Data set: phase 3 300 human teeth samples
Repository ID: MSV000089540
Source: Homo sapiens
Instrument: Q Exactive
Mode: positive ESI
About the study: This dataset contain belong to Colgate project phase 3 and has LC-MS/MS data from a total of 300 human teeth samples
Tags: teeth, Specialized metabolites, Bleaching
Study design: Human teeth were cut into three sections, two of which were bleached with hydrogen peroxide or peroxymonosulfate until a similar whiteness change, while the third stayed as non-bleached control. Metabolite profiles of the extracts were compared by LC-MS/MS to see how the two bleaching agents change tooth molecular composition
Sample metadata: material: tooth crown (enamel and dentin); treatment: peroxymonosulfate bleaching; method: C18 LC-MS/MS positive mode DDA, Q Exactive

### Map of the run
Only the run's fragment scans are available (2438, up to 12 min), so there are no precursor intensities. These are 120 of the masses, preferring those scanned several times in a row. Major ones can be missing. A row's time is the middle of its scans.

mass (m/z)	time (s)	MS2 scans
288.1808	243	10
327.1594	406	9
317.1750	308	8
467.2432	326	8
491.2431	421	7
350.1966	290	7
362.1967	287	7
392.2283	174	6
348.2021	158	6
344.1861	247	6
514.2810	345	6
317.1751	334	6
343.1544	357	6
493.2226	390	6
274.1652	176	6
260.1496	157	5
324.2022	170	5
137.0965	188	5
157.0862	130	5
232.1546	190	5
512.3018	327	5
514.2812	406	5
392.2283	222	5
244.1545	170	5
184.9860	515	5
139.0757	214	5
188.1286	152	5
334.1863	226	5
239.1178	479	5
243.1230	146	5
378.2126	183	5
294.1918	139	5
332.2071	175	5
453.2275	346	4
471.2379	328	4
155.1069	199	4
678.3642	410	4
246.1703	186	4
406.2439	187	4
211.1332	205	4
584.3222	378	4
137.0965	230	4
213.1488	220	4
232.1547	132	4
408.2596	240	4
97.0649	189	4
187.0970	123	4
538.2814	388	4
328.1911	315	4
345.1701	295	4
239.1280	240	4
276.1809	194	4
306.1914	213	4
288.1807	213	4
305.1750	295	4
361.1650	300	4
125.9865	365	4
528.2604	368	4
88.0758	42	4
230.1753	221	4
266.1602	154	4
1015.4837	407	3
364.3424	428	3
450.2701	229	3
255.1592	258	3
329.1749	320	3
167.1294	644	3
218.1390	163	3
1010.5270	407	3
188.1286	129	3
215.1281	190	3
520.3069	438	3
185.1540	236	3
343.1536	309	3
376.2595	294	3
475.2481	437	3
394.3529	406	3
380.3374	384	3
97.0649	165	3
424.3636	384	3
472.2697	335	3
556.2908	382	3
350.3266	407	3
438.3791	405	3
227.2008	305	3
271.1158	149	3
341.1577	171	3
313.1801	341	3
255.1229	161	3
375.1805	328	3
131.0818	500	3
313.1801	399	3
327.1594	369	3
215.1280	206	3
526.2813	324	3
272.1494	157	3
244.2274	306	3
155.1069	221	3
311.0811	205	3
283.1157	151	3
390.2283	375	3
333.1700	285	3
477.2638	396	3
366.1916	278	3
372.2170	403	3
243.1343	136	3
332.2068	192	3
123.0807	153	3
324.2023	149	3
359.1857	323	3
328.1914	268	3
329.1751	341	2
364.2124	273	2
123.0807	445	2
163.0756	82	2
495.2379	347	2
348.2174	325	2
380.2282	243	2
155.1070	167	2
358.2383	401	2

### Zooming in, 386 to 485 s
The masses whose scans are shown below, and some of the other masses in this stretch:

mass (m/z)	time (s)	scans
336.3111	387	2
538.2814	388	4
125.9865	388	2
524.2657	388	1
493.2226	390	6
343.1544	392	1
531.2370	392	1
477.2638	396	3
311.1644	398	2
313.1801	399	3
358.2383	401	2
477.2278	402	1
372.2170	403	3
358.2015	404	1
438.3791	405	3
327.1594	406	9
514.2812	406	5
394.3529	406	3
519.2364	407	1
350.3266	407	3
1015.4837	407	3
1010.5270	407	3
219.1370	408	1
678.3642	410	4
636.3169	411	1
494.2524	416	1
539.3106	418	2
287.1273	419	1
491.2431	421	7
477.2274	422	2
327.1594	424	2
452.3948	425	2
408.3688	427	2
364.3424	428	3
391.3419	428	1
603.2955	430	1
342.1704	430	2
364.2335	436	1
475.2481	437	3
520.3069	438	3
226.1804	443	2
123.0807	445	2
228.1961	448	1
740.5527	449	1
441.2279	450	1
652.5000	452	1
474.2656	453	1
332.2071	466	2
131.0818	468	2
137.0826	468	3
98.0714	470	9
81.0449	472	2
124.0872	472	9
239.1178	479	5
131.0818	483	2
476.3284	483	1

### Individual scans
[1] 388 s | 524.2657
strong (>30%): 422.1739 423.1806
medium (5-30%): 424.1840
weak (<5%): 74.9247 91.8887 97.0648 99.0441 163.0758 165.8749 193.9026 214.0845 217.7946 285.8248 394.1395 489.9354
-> Ranked ion formulas (unconfirmed): C30H38NO7+, score 0.23.

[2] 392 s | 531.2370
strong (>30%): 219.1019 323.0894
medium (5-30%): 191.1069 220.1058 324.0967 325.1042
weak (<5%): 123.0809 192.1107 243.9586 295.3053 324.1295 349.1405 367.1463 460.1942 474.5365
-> Tentative composition C30H36NaO7+. Another ion of the same compound would help confirm this.
Assigned peaks: 191.1069 C12H15O2+ | 219.1019 C13H15O3+ | 323.0894 C17H16NaO5+

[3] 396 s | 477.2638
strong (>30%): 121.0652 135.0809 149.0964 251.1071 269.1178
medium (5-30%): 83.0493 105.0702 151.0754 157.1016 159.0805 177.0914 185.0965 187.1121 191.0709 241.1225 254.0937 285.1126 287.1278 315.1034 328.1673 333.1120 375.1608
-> Precursor ion composition C30H37O5+; no structure assigned.
Assigned peaks: 83.0493 C5H7O+ | 105.0702 C8H9+ | 121.0652 C8H9O+ | 135.0809 C9H11O+ | 149.0964 C10H13O+ | 151.0754 C9H11O2+ | 157.1016 C12H13+ | 159.0805 C11H11O+ | 177.0914 C11H13O2+ | 185.0965 C13H13O+ | 187.1121 C13H15O+ | 191.0709 C11H11O3+ | 241.1225 C16H17O2+ | 251.1071 C17H15O2+ | 254.0937 C16H14O3+• | 269.1178 C17H17O3+ | 285.1126 C17H17O4+ | 287.1278 C17H19O4+ | 328.1673 C20H24O4+• | 375.1608 C24H23O4+

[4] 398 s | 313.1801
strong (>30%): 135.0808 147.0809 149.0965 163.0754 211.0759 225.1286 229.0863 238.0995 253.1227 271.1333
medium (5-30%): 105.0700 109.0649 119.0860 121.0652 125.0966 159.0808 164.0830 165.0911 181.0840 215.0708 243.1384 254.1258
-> Composition C20H25O3+; not identified further.
Assigned peaks: 105.0700 C8H9+ | 109.0649 C7H9O+ | 119.0860 C9H11+ | 121.0652 C8H9O+ | 125.0966 C8H13O+ | 135.0808 C9H11O+ | 147.0809 C10H11O+ | 149.0965 C10H13O+ | 159.0808 C11H11O+ | 163.0754 C10H11O2+ | 164.0830 C10H12O2+• | 165.0911 C10H13O2+ | 211.0759 C14H11O2+ | 215.0708 C13H11O3+ loss of C7H14 | 225.1286 C16H17O+ loss of C4H8O2 | 229.0863 C14H13O3+ loss of C6H12 | 238.0995 C16H14O2+• | 243.1384 C16H19O2+ loss of C4H6O | 253.1227 C17H17O2+ loss of C3H8O | 271.1333 C17H19O3+ loss of C3H6

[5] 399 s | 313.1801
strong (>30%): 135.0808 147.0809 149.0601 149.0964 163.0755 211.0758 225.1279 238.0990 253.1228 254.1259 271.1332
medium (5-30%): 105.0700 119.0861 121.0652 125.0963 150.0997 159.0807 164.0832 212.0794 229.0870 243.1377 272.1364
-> C20H25O3+; most likely C20H24O3 as [M+H]+. No structure assigned.
Assigned peaks: 105.0700 C8H9+ | 119.0861 C9H11+ | 121.0652 C8H9O+ | 125.0963 C8H13O+ | 135.0808 C9H11O+ | 147.0809 C10H11O+ | 149.0601 C9H9O2+ | 149.0964 C10H13O+ | 159.0807 C11H11O+ | 163.0755 C10H11O2+ | 164.0832 C10H12O2+• | 211.0758 C14H11O2+ | 225.1279 C16H17O+ loss of C4H8O2 | 229.0870 C14H13O3+ loss of C6H12 | 238.0990 C16H14O2+• | 243.1377 C16H19O2+ loss of C4H6O | 253.1228 C17H17O2+ loss of C3H8O | 271.1332 C17H19O3+ loss of C3H6

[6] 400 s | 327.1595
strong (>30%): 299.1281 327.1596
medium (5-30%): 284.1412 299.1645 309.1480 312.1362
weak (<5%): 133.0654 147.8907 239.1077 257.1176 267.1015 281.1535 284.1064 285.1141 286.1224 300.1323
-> C20H23O4+; most likely C20H22O4 as [M+H]+. No structure assigned.
Assigned peaks: 239.1077 C16H15O2+ loss of C4H8O2 | 257.1176 C16H17O3+ loss of C4H6O | 267.1015 C17H15O3+ loss of C3H8O | 281.1535 C19H21O2+ loss of CH2O2 | 284.1412 C18H20O3+• | 299.1281 C18H19O4+ loss of C2H4 | 299.1645 C19H23O3+ loss of CO | 312.1362 C19H20O4+• | 327.1596 precursor
Candidates for C20H22O4 [M+H]+, with the chance of each: Uncinatone, CC1=C(C)C2=CC(=O)c3c(O)c4c(c(O)c3C2(C)CC1)OC(C)C4, p=11% | none of these, p=89%

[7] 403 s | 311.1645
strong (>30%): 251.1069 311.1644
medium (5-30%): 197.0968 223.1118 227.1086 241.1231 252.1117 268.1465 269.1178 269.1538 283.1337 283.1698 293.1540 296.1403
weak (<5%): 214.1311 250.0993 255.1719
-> Composition C20H23O3+; not identified further.
Assigned peaks: 197.0968 C14H13O+ | 223.1118 C16H15O+ loss of C4H8O2 | 241.1231 C16H17O2+ loss of C4H6O | 251.1069 C17H15O2+ loss of C3H8O | 269.1178 C17H17O3+ loss of C3H6 | 269.1538 C18H21O2+ loss of C2H2O | 283.1337 C18H19O3+ loss of C2H4 | 283.1698 C19H23O2+ loss of CO | 293.1540 C20H21O2+ loss of H2O | 311.1644 precursor

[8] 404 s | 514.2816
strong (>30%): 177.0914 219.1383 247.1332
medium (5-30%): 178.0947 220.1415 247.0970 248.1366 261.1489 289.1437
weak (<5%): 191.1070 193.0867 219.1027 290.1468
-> Tentative composition C29H40NO7+.
Assigned peaks: 177.0914 C11H13O2+ | 191.1070 C12H15O2+ | 193.0867 C11H13O3+ | 219.1383 C14H19O2+ | 247.0970 C14H15O4+ | 247.1332 C15H19O3+ | 261.1489 C16H21O3+ | 289.1437 C17H21O4+
Candidates for C29H36O7 [M+NH4]+, with the chance of each: CCCc1c(OCCCOc2ccc(C(C)=O)c(O)c2CC2CC2)ccc2c1OC(C(=O)OC)CC2, p=4% | C=CCc1c(OCCCOc2ccc3c(c2CCC)OC(C(=O)OC)CC3)ccc(C(C)=O)c1OC, p=4% | CCCc1c(OCCCOc2ccc(C(C)=O)c(OC)c2CC2CC2)ccc2c1OC(C(=O)O)CC2, p=3% | none of these, p=89%

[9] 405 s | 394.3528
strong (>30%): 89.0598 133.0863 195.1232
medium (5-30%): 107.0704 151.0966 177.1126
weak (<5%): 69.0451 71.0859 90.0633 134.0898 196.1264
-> C21H48NO5+; most likely C21H44O5 as [M+NH4]+. No structure assigned.
Assigned peaks: 107.0704 C4H11O3+ | 151.0966 C6H15O4+ | 195.1232 C8H19O5+
Candidates for C21H44O5 [M+NH4]+, with the chance of each: 2-[2-[2-(2-tridecoxyethoxy)ethoxy]ethoxy]ethanol, CCCCCCCCCCCCCOCCOCCOCCOCCO, p=13% | 2-[2-[2-(2-tridecan-7-yloxyethoxy)ethoxy]ethoxy]ethanol, CCCCCCC(CCCCCC)OCCOCCOCCOCCO, p=6% | CCCCCCCCCCCC(C)OCCOCCOCCOCCO (in silico), p=4% | none of these, p=77%

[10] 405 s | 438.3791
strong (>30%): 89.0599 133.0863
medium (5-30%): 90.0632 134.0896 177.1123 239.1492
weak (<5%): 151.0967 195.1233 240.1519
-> C23H52NO6+; most likely C23H48O6 as [M+NH4]+. No structure assigned.
Assigned peaks: 151.0967 C6H15O4+ | 195.1233 C8H19O5+ | 239.1492 C10H23O6+
Candidates for C23H48O6 [M+NH4]+, with the chance of each: 2-[2-[2-[2-(2-tridecoxyethoxy)ethoxy]ethoxy]ethoxy]ethanol, CCCCCCCCCCCCCOCCOCCOCCOCCOCCO, p=13% | CCCCCCCCCCCC(C)OCCOCCOCCOCCOCCO (in silico), p=8% | CCCCCCCC(CCCCC)OCCOCCOCCOCCOCCO, p=3% | none of these, p=76%

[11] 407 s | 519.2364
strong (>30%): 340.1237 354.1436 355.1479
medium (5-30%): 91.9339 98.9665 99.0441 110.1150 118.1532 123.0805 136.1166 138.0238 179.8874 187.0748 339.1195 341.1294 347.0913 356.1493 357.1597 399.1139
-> Tentative composition C29H36NaO7+. Another ion of the same compound would help confirm this.

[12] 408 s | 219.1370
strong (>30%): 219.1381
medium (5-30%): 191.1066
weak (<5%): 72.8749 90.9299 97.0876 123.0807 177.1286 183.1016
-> Mass differences fit C2H4 to 191.1066.

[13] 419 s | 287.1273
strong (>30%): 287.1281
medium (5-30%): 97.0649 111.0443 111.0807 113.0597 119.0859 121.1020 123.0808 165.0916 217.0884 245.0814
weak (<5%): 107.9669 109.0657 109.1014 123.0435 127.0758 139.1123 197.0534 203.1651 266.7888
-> Mass differences fit C3H6 to 245.0814. By mass alone: 165.0916 C10H13O2+, 139.1123 C9H15O+, 127.0758 C7H11O2+, 121.1020 C9H13+, 119.0859 C9H11+, 113.0597 C6H9O2+, 111.0807 C7H11O+, 111.0443 C6H7O2+, 109.1014 C8H13+, 97.0649 C6H9O+. Ranked ion formulas (unconfirmed): C17H19O4+, score 0.32.

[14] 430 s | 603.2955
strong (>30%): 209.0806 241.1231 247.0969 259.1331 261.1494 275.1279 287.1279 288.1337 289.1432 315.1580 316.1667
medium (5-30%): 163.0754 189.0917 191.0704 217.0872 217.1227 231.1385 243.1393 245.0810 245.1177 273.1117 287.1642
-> No annotation.

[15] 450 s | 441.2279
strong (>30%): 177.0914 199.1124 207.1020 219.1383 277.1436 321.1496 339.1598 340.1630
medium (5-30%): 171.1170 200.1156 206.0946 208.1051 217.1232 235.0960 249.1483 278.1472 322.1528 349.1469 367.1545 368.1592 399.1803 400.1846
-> C26H33O6+; most likely C26H32O6 as [M+H]+. No structure assigned.
Assigned peaks: 171.1170 C13H15+ | 177.0914 C11H13O2+ | 199.1124 C14H15O+ | 207.1020 C12H15O3+ | 217.1232 C14H17O2+ | 219.1383 C14H19O2+ | 249.1483 C15H21O3+ | 277.1436 C16H21O4+ | 321.1496 C21H21O3+ | 339.1598 C21H23O4+ | 367.1545 C22H23O5+ loss of C4H10O | 399.1803 C23H27O6+ loss of C3H6

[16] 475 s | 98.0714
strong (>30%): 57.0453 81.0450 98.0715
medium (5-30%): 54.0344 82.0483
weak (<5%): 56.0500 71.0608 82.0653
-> Composition C4H8N3+; not identified further.
Assigned peaks: 54.0344 C3H4N+ loss of CH4N2 | 57.0453 C2H5N2+ loss of C2H3N | 71.0608 C3H7N2+ loss of HCN | 81.0450 C4H5N2+ loss of NH3 | 98.0715 precursor

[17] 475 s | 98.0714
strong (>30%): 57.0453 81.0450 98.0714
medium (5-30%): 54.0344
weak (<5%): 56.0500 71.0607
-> Composition C4H8N3+; not identified further.
Assigned peaks: 54.0344 C3H4N+ loss of CH4N2 | 57.0453 C2H5N2+ loss of C2H3N | 81.0450 C4H5N2+ loss of NH3 | 98.0714 precursor

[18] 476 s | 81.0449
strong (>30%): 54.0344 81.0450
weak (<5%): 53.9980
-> Composition C4H5N2+; not identified further. Possibly formed in the source.
Assigned peaks: 54.0344 C3H4N+ loss of HCN | 81.0450 precursor

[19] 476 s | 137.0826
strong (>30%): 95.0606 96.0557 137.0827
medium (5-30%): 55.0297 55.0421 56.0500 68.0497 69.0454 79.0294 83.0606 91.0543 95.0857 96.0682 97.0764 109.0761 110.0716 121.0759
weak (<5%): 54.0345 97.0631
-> Composition C6H9N4+; not identified further.
Assigned peaks: 54.0345 C3H4N+ loss of C3H5N3 | 55.0297 C2H3N2+ loss of C4H6N2 | 56.0500 C3H6N+ loss of C3H3N3 | 68.0497 C4H6N+ loss of C2H3N3 | 69.0454 C3H5N2+ loss of C3H4N2 | 79.0294 C4H3N2+ loss of C2H6N2 | 83.0606 C4H7N2+ loss of C2H2N2 | 95.0606 C5H7N2+ loss of CH2N2 | 96.0557 C4H6N3+ loss of C2H3N | 97.0764 C5H9N2+ loss of CN2 | 110.0716 C5H8N3+ loss of HCN | 137.0827 precursor

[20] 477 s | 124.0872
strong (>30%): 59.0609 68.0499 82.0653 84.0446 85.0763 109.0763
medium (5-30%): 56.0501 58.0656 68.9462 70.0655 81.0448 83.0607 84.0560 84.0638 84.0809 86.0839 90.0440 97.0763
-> Composition C6H10N3+; not identified further.
Assigned peaks: 56.0501 C3H6N+ loss of C3H4N2 | 58.0656 C3H8N+ loss of C3H2N2 | 59.0609 C2H7N2+ loss of C4H3N | 68.0499 C4H6N+ loss of C2H4N2 | 70.0655 C4H8N+ loss of C2H2N2 | 81.0448 C4H5N2+ loss of C2H5N | 82.0653 C5H8N+ loss of CH2N2 | 83.0607 C4H7N2+ loss of C2H3N | 84.0560 C3H6N3+ loss of C3H4 | 84.0809 C5H10N+ loss of CN2 | 85.0763 C4H9N2+ loss of C2HN | 97.0763 C5H9N2+ loss of HCN

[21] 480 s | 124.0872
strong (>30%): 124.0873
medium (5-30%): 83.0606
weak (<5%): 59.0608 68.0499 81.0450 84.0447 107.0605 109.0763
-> Composition C6H10N3+; not identified further.
Assigned peaks: 59.0608 C2H7N2+ loss of C4H3N | 68.0499 C4H6N+ loss of C2H4N2 | 81.0450 C4H5N2+ loss of C2H5N | 83.0606 C4H7N2+ loss of C2H3N | 107.0605 C6H7N2+ loss of NH3 | 124.0873 precursor

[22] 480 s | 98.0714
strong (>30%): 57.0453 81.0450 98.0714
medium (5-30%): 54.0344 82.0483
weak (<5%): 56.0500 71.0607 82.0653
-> Composition C4H8N3+; not identified further.
Assigned peaks: 54.0344 C3H4N+ loss of CH4N2 | 57.0453 C2H5N2+ loss of C2H3N | 71.0607 C3H7N2+ loss of HCN | 81.0450 C4H5N2+ loss of NH3 | 98.0714 precursor

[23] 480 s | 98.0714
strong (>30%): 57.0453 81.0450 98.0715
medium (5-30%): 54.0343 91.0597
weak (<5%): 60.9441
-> Composition C4H8N3+; not identified further.
Assigned peaks: 54.0343 C3H4N+ loss of CH4N2 | 57.0453 C2H5N2+ loss of C2H3N | 81.0450 C4H5N2+ loss of NH3 | 98.0715 precursor

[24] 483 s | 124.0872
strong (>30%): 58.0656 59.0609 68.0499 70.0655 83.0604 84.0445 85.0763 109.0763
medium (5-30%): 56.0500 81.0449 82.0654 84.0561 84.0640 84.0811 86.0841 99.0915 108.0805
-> Composition C6H10N3+; not identified further.
Assigned peaks: 56.0500 C3H6N+ loss of C3H4N2 | 58.0656 C3H8N+ loss of C3H2N2 | 59.0609 C2H7N2+ loss of C4H3N | 68.0499 C4H6N+ loss of C2H4N2 | 70.0655 C4H8N+ loss of C2H2N2 | 81.0449 C4H5N2+ loss of C2H5N | 82.0654 C5H8N+ loss of CH2N2 | 83.0604 C4H7N2+ loss of C2H3N | 84.0561 C3H6N3+ loss of C3H4 | 84.0811 C5H10N+ loss of CN2 | 85.0763 C4H9N2+ loss of C2HN

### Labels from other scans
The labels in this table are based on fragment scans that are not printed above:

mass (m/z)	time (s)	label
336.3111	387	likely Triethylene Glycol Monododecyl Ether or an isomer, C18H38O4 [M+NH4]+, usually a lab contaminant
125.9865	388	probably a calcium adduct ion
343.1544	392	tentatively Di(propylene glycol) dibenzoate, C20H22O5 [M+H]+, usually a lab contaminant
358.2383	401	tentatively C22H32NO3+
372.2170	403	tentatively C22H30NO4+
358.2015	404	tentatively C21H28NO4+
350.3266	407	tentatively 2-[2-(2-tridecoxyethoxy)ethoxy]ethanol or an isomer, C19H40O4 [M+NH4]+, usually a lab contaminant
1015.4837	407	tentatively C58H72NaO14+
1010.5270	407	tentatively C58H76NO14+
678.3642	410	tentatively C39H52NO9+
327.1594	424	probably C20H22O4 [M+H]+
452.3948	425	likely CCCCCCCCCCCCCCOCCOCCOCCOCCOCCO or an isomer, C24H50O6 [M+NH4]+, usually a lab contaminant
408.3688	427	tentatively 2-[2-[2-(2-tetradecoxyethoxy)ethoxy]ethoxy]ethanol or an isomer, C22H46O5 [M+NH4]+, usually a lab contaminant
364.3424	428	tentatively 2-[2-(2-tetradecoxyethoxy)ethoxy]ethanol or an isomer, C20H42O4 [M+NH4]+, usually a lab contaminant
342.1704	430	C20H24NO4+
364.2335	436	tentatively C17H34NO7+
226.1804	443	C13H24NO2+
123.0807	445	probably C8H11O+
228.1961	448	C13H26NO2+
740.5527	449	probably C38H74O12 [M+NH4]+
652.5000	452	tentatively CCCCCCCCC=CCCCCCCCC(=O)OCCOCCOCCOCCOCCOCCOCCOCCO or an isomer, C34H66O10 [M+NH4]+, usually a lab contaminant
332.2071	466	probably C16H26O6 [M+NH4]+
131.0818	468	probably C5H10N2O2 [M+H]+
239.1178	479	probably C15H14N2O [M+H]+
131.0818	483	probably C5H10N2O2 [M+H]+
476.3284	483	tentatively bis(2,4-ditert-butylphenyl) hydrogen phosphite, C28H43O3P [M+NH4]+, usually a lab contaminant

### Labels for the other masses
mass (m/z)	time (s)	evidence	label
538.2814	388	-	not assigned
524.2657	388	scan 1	not assigned
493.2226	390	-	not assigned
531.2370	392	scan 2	tentatively C30H36NaO7+
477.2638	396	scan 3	C30H37O5+
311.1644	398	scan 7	C20H23O3+
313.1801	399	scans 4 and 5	probably C20H24O3 [M+H]+
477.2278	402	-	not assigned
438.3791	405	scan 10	probably C23H48O6 [M+NH4]+, in a PEG-type series, so probably a contaminant
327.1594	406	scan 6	probably C20H22O4 [M+H]+
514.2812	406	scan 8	tentatively C29H40NO7+
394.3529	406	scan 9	probably C21H44O5 [M+NH4]+, in a PEG-type series, so probably a contaminant
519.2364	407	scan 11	tentatively C29H36NaO7+
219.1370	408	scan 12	not assigned
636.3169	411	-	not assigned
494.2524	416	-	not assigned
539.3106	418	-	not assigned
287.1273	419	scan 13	not assigned
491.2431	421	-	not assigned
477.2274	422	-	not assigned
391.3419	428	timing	probably [M+H]+ of the molecule that gives 408.3688 (C22H46O5), usually a lab contaminant
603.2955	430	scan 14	not assigned
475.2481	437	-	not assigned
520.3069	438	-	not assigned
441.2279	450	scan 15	probably C26H32O6 [M+H]+
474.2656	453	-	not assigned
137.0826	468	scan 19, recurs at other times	C6H9N4+ (perhaps background, or a peak's tail)
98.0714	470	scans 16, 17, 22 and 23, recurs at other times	C4H8N3+ (perhaps background, or a peak's tail)
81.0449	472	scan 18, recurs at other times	C4H5N2+ (perhaps background, or a peak's tail)
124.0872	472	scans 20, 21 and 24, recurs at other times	C6H10N3+ (perhaps background, or a peak's tail)

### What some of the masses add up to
- At 427 s, 2 masses probably come from one molecule, tentatively 2-[2-[2-(2-tetradecoxyethoxy)ethoxy]ethoxy]ethanol or an isomer (C22H46O5), usually a lab contaminant: 408.3688 [M+NH4]+ and 391.3419 [M+H]+.